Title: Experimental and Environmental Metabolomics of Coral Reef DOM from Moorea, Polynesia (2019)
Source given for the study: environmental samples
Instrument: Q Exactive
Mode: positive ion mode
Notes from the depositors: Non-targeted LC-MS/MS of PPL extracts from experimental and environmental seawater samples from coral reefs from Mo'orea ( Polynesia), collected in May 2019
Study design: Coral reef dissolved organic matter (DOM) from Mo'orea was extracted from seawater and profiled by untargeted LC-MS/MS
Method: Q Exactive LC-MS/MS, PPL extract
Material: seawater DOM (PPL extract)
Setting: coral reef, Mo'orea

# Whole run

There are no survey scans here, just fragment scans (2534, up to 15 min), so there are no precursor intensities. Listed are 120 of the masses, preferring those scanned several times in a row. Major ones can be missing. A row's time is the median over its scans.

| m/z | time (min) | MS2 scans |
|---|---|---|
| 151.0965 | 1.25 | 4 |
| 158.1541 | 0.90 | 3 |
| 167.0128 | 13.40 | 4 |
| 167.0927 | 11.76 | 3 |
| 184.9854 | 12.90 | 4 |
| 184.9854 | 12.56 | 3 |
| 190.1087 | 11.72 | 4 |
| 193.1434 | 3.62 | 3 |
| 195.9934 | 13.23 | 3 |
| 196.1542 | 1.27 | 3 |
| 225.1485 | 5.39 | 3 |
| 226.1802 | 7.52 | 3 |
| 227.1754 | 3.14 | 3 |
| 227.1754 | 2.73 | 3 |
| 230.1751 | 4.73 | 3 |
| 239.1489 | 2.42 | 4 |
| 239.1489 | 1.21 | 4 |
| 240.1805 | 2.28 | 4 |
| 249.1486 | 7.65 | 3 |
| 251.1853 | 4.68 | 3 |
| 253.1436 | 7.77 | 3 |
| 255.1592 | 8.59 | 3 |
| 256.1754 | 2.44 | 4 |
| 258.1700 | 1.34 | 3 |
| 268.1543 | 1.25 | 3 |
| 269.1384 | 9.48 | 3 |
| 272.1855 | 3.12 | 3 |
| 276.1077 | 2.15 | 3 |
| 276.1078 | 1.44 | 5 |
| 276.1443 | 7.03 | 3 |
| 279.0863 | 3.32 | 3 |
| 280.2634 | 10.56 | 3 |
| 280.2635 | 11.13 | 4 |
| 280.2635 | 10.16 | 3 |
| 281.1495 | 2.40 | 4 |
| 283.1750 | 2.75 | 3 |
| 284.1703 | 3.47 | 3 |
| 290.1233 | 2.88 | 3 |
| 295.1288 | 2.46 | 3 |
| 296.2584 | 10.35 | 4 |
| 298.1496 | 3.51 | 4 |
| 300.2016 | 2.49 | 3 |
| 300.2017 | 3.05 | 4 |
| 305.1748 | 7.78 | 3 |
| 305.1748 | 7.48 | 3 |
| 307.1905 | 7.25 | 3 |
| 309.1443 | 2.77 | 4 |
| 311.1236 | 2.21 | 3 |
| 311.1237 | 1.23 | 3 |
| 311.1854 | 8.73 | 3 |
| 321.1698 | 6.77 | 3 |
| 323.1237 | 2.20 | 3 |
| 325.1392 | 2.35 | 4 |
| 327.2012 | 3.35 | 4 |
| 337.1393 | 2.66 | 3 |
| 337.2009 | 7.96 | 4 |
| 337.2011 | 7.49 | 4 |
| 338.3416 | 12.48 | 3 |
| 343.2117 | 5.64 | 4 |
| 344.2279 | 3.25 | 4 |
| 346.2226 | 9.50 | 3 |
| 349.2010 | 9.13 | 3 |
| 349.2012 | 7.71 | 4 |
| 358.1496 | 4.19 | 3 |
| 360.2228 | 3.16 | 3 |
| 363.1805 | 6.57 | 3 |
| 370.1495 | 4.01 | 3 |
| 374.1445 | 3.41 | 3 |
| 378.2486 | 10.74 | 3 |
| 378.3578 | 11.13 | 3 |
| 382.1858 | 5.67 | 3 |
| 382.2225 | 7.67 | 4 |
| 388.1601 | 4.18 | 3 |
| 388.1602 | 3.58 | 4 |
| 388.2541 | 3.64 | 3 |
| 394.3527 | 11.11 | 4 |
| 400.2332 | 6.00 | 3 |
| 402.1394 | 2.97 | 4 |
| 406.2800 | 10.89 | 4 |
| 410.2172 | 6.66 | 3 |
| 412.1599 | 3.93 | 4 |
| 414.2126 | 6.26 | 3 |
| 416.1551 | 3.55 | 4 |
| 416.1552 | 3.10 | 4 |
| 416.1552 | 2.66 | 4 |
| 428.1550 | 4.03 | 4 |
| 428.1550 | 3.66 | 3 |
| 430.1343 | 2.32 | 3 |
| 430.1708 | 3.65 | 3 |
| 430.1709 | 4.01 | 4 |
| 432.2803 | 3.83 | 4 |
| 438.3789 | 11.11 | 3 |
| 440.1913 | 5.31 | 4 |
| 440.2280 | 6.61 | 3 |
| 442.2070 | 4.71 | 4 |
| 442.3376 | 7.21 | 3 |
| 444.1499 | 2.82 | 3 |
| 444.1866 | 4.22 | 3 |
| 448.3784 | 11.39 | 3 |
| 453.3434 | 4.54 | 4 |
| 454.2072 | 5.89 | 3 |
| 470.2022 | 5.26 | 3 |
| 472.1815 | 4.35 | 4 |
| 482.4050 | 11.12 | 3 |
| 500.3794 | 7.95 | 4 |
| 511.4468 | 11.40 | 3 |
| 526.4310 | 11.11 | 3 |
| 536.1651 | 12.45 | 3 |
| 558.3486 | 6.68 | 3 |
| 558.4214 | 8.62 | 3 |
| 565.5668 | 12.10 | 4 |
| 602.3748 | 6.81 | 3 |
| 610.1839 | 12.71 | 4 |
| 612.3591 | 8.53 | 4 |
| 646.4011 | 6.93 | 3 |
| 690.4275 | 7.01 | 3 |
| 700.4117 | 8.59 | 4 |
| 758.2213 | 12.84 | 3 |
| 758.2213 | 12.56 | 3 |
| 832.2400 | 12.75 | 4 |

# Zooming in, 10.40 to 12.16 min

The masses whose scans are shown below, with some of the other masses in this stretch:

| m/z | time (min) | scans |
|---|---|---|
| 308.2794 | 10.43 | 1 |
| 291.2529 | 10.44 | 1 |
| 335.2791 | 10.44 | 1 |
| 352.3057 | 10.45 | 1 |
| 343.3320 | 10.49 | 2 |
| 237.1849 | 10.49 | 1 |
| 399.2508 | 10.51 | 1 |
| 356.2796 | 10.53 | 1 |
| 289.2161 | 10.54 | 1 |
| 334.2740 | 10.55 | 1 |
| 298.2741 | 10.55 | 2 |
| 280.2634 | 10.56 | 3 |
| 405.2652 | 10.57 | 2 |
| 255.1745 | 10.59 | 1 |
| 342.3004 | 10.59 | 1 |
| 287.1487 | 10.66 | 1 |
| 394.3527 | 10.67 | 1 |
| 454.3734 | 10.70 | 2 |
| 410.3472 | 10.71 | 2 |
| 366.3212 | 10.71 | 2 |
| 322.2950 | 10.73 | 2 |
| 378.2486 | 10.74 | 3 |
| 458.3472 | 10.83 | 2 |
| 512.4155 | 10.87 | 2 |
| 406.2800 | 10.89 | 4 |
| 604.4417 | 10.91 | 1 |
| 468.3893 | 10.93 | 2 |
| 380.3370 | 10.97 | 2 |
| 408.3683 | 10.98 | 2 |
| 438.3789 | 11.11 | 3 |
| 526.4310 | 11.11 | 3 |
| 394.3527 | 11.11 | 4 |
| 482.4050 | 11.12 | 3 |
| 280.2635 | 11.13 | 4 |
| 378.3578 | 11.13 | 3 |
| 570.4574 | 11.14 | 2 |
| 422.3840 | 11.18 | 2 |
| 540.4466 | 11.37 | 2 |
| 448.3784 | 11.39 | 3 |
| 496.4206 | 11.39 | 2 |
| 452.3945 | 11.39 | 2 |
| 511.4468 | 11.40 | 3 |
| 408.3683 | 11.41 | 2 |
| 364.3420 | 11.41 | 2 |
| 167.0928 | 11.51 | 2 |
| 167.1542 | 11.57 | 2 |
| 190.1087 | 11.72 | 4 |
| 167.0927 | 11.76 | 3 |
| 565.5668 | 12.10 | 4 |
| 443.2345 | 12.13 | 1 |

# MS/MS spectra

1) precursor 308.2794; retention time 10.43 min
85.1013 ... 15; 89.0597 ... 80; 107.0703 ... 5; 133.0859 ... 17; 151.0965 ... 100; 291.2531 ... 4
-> Tentatively 2-[2-(2-decoxyethoxy)ethoxy]ethanol, CCCCCCCCCCOCCOCCOCCO or a related isomer (C16H34O4, [M+NH4]+). Likely class: Organooxygen compounds.
Peak formulas, by exact mass: 85.1013 C6H13+; 107.0703 C4H11O3+; 151.0965 C6H15O4+; 291.2531 C16H35O4+

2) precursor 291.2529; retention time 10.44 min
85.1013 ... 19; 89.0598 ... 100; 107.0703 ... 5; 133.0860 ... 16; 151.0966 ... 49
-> Elutes with scan 1, and the two masses fit one molecule, C16H34O4, as [M+NH4]+ there and [M+H]+ here. That would make the ion C16H35O4+.
Peak formulas, by exact mass: 85.1013 C6H13+; 107.0703 C4H11O3+; 151.0966 C6H15O4+

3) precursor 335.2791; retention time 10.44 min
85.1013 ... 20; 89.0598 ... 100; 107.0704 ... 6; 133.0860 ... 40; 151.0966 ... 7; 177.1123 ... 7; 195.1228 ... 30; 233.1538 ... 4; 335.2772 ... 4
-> Composition C18H39O5+; not identified further. Likely class: Organooxygen compounds.
Peak formulas, by exact mass: 85.1013 C6H13+; 107.0704 C4H11O3+; 151.0966 C6H15O4+; 195.1228 C8H19O5+; 335.2772 C18H39O5+ precursor

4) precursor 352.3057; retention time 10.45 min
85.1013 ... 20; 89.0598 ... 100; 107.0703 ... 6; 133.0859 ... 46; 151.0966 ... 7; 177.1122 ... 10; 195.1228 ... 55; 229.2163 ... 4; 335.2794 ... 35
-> Ion C18H42NO5+, likely [M+NH4]+ of C18H38O5; structure open. Likely class: Organooxygen compounds.
Peak formulas, by exact mass: 85.1013 C6H13+; 107.0703 C4H11O3+; 151.0966 C6H15O4+; 195.1228 C8H19O5+; 335.2794 C18H39O5+
Structure candidates for C18H38O5 [M+NH4]+, most likely first: 2-[2-[2-(2-decoxyethoxy)ethoxy]ethoxy]ethanol, CCCCCCCCCCOCCOCCOCCOCCO, p=0.37; 2-[2-[2-[2-(8-methylnonoxy)ethoxy]ethoxy]ethoxy]ethanol, CC(C)CCCCCCCOCCOCCOCCOCCO, p=0.05; something else, p=0.58

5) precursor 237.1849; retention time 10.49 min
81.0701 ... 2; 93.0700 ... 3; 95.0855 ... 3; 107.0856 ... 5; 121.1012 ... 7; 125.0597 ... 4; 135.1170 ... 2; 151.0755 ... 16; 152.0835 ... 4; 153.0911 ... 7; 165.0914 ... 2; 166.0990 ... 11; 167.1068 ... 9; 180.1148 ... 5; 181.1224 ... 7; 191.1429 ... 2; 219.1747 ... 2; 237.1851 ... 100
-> Composition C15H25O2+; not identified further.
Peak formulas, by exact mass: 81.0701 C6H9+; 93.0700 C7H9+; 95.0855 C7H11+; 107.0856 C8H11+; 121.1012 C9H13+; 125.0597 C7H9O2+; 135.1170 C10H15+; 151.0755 C9H11O2+; 152.0835 C9H12O2+•; 153.0911 C9H13O2+; 165.0914 C10H13O2+; 166.0990 C10H14O2+•; 167.1068 C10H15O2+; 180.1148 C11H16O2+•; 181.1224 C11H17O2+; 191.1429 C13H19O+; 219.1747 C15H23O+; 237.1851 C15H25O2+ precursor

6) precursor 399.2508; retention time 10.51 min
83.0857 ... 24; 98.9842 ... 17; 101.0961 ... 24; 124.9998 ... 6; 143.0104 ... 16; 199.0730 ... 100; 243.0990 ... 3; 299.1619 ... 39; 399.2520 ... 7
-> Neutral formula C18H39O7P ([M+H]+); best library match Tri(butoxyethyl)phosphate, SMILES C(CC)COCCOP(=O)(OCCOCCCC)OCCOCCCC. (Organic phosphoric acids and derivatives).
Peak formulas, by exact mass: 83.0857 C6H11+; 98.9842 H4O4P+; 101.0961 C6H13O+; 124.9998 C2H6O4P+; 143.0104 C2H8O5P+; 199.0730 C6H16O5P+; 243.0990 C8H20O6P+; 299.1619 C12H28O6P+; 399.2520 C18H40O7P+ precursor

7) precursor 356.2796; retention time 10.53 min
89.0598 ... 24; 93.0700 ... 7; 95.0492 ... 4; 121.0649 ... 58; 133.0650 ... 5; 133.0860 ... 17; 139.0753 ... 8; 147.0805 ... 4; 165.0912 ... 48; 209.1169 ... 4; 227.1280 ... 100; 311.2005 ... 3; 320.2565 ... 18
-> Ion C20H38NO4+, likely [M+NH4]+ of C20H34O4; structure open.
Peak formulas, by exact mass: 93.0700 C7H9+; 95.0492 C6H7O+; 121.0649 C8H9O+; 133.0650 C9H9O+; 139.0753 C8H11O2+; 165.0912 C10H13O2+; 227.1280 C12H19O4+
Structure candidates for C20H34O4 [M+NH4]+, most likely first: CC(C)(C)CC(C)(C)c1ccc(OCCOCCOCCO)cc1, p=0.49; something else, p=0.51

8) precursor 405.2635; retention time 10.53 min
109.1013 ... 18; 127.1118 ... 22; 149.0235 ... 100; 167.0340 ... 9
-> Ion C24H37O5+, likely [M+H]+ of C24H36O5; structure open. Likely class: Benzene and substituted derivatives.
Peak formulas, by exact mass: 109.1013 C8H13+; 127.1118 C8H15O+; 149.0235 C8H5O3+; 167.0340 C8H7O4+
Structure candidates for C24H36O5 [M+H]+, most likely first: 2-O-octanoyl 1-O-octyl benzene-1,2-dicarboxylate, CCCCCCCCOC(=O)c1ccccc1C(=O)OC(=O)CCCCCCC, p=0.07; CCCCC(CC)COC(=O)c1ccccc1C(=O)OCC(CC)CCC(C)=O (in silico), p=0.05; CCCCCCCCOC(=O)c1ccccc1C(=O)OCCCCCCCC=O (in silico), p=0.03; something else, p=0.85

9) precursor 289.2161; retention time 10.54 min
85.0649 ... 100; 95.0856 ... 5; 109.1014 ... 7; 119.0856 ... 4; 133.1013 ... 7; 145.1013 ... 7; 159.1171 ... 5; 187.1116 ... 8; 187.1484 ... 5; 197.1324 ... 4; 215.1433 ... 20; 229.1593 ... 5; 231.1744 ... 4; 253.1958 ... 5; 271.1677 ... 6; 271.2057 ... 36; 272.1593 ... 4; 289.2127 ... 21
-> Composition C19H29O2+; not identified further.
Peak formulas, by exact mass: 85.0649 C5H9O+; 95.0856 C7H11+; 109.1014 C8H13+; 133.1013 C10H13+; 145.1013 C11H13+; 159.1171 C12H15+; 187.1116 C13H15O+; 187.1484 C14H19+; 215.1433 C15H19O+; 229.1593 C16H21O+; 253.1958 C19H25+; 271.2057 C19H27O+

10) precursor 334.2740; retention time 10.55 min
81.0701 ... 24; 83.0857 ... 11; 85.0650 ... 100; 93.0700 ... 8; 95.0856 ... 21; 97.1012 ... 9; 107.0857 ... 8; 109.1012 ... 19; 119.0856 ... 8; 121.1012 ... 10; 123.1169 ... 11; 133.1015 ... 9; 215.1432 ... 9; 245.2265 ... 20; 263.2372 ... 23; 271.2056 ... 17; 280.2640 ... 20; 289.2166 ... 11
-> Ion formula probably C21H36NO2+.
Peak formulas, by exact mass: 81.0701 C6H9+; 83.0857 C6H11+; 85.0650 C5H9O+; 93.0700 C7H9+; 95.0856 C7H11+; 97.1012 C7H13+; 107.0857 C8H11+; 109.1012 C8H13+; 119.0856 C9H11+; 121.1012 C9H13+; 123.1169 C9H15+; 133.1015 C10H13+; 245.2265 C18H29+; 263.2372 C18H31O+; 271.2056 C19H27O+; 280.2640 C18H34NO+; 289.2166 C19H29O2+

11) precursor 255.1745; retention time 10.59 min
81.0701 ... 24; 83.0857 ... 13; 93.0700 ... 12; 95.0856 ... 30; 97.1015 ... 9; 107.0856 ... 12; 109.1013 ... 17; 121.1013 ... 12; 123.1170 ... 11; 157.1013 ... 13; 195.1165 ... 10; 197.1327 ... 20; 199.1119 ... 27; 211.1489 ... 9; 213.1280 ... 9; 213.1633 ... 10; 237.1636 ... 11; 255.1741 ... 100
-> Composition C18H23O+; not identified further.
Peak formulas, by exact mass: 81.0701 C6H9+; 83.0857 C6H11+; 93.0700 C7H9+; 95.0856 C7H11+; 97.1015 C7H13+; 107.0856 C8H11+; 109.1013 C8H13+; 121.1013 C9H13+; 123.1170 C9H15+; 157.1013 C12H13+; 195.1165 C15H15+; 197.1327 C15H17+; 199.1119 C14H15O+; 211.1489 C16H19+; 213.1280 C15H17O+; 213.1633 C16H21+; 237.1636 C18H21+; 255.1741 C18H23O+ precursor

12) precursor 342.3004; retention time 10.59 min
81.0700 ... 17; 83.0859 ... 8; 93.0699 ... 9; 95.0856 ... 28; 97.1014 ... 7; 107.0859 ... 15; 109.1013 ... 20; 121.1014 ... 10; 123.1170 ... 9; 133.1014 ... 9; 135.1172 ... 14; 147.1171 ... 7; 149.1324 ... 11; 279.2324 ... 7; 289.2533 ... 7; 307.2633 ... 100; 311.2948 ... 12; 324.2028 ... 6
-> Composition C20H40NO3+; not identified further.
Peak formulas, by exact mass: 81.0700 C6H9+; 83.0859 C6H11+; 93.0699 C7H9+; 95.0856 C7H11+; 97.1014 C7H13+; 107.0859 C8H11+; 109.1013 C8H13+; 121.1014 C9H13+; 123.1170 C9H15+; 133.1014 C10H13+; 135.1172 C10H15+; 147.1171 C11H15+; 149.1324 C11H17+; 279.2324 C18H31O2+; 289.2533 C20H33O+; 307.2633 C20H35O2+

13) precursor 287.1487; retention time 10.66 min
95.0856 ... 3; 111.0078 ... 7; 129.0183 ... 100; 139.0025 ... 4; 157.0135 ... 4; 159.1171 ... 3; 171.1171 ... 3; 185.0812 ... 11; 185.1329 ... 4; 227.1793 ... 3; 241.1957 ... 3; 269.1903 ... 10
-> Ion C14H23O6+, likely [M+H]+ of C14H22O6; structure open.
Peak formulas, by exact mass: 111.0078 C5H3O3+; 129.0183 C5H5O4+; 185.0812 C9H13O4+

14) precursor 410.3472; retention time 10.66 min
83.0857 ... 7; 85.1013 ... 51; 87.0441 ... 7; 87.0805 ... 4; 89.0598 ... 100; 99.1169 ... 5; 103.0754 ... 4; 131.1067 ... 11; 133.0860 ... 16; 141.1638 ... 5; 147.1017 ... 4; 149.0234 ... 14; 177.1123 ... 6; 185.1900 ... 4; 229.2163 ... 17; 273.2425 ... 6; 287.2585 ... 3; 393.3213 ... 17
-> Tentatively 2-[2-[2-[2-(2-undecoxyethoxy)ethoxy]ethoxy]ethoxy]ethanol, CCCCCCCCCCCOCCOCCOCCOCCOCCO or a related isomer (C21H44O6, [M+NH4]+). Likely class: Organooxygen compounds.
Peak formulas, by exact mass: 83.0857 C6H11+; 85.1013 C6H13+; 87.0441 C4H7O2+; 99.1169 C7H15+; 131.1067 C7H15O2+; 141.1638 C10H21+; 147.1017 C7H15O3+; 185.1900 C12H25O+; 393.3213 C21H45O6+

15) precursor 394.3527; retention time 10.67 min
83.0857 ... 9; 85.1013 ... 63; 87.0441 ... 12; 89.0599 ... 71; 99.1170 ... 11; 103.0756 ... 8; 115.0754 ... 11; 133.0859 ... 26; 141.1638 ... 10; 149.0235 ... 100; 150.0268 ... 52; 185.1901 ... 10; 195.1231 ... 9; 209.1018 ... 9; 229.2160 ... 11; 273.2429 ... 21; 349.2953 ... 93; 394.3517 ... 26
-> Ion C21H48NO5+, likely [M+NH4]+ of C21H44O5; structure open. This scan alone may not settle the call.
Peak formulas, by exact mass: 83.0857 C6H11+; 85.1013 C6H13+; 87.0441 C4H7O2+; 99.1170 C7H15+; 103.0756 C5H11O2+; 115.0754 C6H11O2+; 141.1638 C10H21+; 185.1901 C12H25O+; 195.1231 C8H19O5+; 349.2953 C19H41O5+; 394.3517 C21H48NO5+ precursor

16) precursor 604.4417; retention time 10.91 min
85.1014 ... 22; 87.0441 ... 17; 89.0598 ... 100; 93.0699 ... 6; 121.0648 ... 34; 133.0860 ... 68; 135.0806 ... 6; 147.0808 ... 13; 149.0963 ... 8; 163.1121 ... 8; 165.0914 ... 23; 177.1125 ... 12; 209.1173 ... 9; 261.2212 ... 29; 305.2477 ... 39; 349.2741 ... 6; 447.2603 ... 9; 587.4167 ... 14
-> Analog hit: Nonoxynol-9 | CCCCCCCCCc1ccc(OCCOCCOCCOCCOCCOCCOCCOCCOCCO)cc1 | [M+NH4]+ | delta -30.0106 | -CH2O. Formula C32H58O9, [M+NH4]+. The link is tentative.
Peak formulas, by exact mass: 85.1014 C6H13+; 87.0441 C4H7O2+; 93.0699 C7H9+; 121.0648 C8H9O+; 135.0806 C9H11O+; 147.0808 C10H11O+; 149.0963 C10H13O+; 163.1121 C11H15O+; 165.0914 C10H13O2+; 209.1173 C12H17O3+; 261.2212 C18H29O+; 305.2477 C20H33O2+; 587.4167 C32H59O9+

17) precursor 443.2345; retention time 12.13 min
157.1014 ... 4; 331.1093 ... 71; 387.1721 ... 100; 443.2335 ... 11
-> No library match. Ranked ion formulas (unconfirmed): C26H36O4P+, score 0.53. If right, neutral C26H35O4P, [M+H]+. Under C26H36O4P+: fragment formulas: 387.1721 C22H28O4P+, 331.1093 C18H20O4P+. Neutral losses: C4H8 to 387.1721.

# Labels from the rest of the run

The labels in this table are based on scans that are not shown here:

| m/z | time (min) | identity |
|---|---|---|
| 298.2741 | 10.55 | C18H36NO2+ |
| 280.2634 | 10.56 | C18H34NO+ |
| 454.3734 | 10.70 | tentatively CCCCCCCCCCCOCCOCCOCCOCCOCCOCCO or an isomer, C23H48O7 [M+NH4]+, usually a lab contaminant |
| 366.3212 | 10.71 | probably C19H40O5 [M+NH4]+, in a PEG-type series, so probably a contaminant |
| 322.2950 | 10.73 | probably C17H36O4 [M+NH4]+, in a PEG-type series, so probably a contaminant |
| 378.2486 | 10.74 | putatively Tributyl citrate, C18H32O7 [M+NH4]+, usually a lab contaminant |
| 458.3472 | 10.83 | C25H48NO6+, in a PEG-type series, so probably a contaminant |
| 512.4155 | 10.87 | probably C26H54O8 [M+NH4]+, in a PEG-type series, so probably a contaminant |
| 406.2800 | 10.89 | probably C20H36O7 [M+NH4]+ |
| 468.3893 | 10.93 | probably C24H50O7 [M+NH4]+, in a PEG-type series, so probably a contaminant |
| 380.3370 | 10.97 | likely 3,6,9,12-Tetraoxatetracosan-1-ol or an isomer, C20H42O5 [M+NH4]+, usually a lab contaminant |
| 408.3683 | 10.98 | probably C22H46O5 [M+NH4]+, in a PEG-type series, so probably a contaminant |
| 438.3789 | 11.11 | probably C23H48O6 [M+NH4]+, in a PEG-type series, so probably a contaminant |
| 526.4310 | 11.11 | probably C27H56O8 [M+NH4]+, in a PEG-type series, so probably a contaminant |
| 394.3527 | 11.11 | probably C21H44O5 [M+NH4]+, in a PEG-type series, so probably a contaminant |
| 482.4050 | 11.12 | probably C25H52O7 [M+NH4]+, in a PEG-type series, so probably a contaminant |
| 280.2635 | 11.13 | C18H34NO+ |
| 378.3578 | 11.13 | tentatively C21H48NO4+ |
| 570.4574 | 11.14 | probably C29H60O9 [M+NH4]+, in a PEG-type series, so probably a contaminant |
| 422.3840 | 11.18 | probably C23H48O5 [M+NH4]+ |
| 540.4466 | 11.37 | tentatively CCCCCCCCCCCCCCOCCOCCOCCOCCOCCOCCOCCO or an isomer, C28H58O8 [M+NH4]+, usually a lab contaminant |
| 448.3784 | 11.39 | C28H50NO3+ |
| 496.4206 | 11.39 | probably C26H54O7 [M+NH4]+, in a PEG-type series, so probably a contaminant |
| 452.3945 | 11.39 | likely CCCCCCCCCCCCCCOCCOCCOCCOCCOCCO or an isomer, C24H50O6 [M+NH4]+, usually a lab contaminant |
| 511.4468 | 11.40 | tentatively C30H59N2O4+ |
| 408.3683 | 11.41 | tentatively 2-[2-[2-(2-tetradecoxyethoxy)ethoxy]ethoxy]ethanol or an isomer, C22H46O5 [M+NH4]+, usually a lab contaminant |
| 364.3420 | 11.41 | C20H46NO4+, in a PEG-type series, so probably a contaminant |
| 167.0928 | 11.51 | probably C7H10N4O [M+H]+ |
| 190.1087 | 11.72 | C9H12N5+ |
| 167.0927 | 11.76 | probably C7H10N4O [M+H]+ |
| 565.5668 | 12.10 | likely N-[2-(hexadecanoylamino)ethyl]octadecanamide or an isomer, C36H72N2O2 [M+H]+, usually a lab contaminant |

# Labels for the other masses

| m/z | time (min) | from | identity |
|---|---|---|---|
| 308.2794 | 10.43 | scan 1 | tentatively 2-[2-(2-decoxyethoxy)ethoxy]ethanol or an isomer, C16H34O4 [M+NH4]+, usually a lab contaminant |
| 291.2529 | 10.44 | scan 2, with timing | probably [M+H]+ of the molecule that gives 308.2794 (tentatively 2-[2-(2-decoxyethoxy)ethoxy]ethanol or an isomer), usually a lab contaminant |
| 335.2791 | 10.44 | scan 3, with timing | probably [M+H]+ of the molecule that gives 352.3057 (C18H38O5), in a PEG-type series, so probably a contaminant |
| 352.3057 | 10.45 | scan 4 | probably C18H38O5 [M+NH4]+, in a PEG-type series, so probably a contaminant |
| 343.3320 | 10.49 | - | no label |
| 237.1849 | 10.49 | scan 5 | C15H25O2+ |
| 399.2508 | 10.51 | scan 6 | putatively Tri(butoxyethyl)phosphate, C18H39O7P [M+H]+, usually a lab contaminant |
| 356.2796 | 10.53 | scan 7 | probably C20H34O4 [M+NH4]+ |
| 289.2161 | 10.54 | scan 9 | C19H29O2+ |
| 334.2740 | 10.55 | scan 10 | tentatively C21H36NO2+ |
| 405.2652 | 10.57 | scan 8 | probably C24H36O5 [M+H]+ |
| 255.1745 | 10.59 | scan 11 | C18H23O+ |
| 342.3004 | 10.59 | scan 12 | C20H40NO3+ |
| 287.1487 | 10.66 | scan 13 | probably C14H22O6 [M+H]+ |
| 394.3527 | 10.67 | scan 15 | probably C21H44O5 [M+NH4]+, in a PEG-type series, so probably a contaminant |
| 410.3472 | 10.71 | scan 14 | tentatively 2-[2-[2-[2-(2-undecoxyethoxy)ethoxy]ethoxy]ethoxy]ethanol or an isomer, C21H44O6 [M+NH4]+, usually a lab contaminant |
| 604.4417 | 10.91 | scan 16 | probably C32H58O9 [M+NH4]+ |
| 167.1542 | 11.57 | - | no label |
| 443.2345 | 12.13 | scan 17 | no label |

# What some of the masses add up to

- At 10.43 min, 2 masses probably come from one molecule, tentatively 2-[2-(2-decoxyethoxy)ethoxy]ethanol or an isomer (C16H34O4), usually a lab contaminant: 308.2794 [M+NH4]+ and 291.2529 [M+H]+.
- At 10.45 min, 2 masses probably come from one molecule, C18H38O5, in a PEG-type series, so probably a contaminant: 352.3057 [M+NH4]+ and 335.2791 [M+H]+.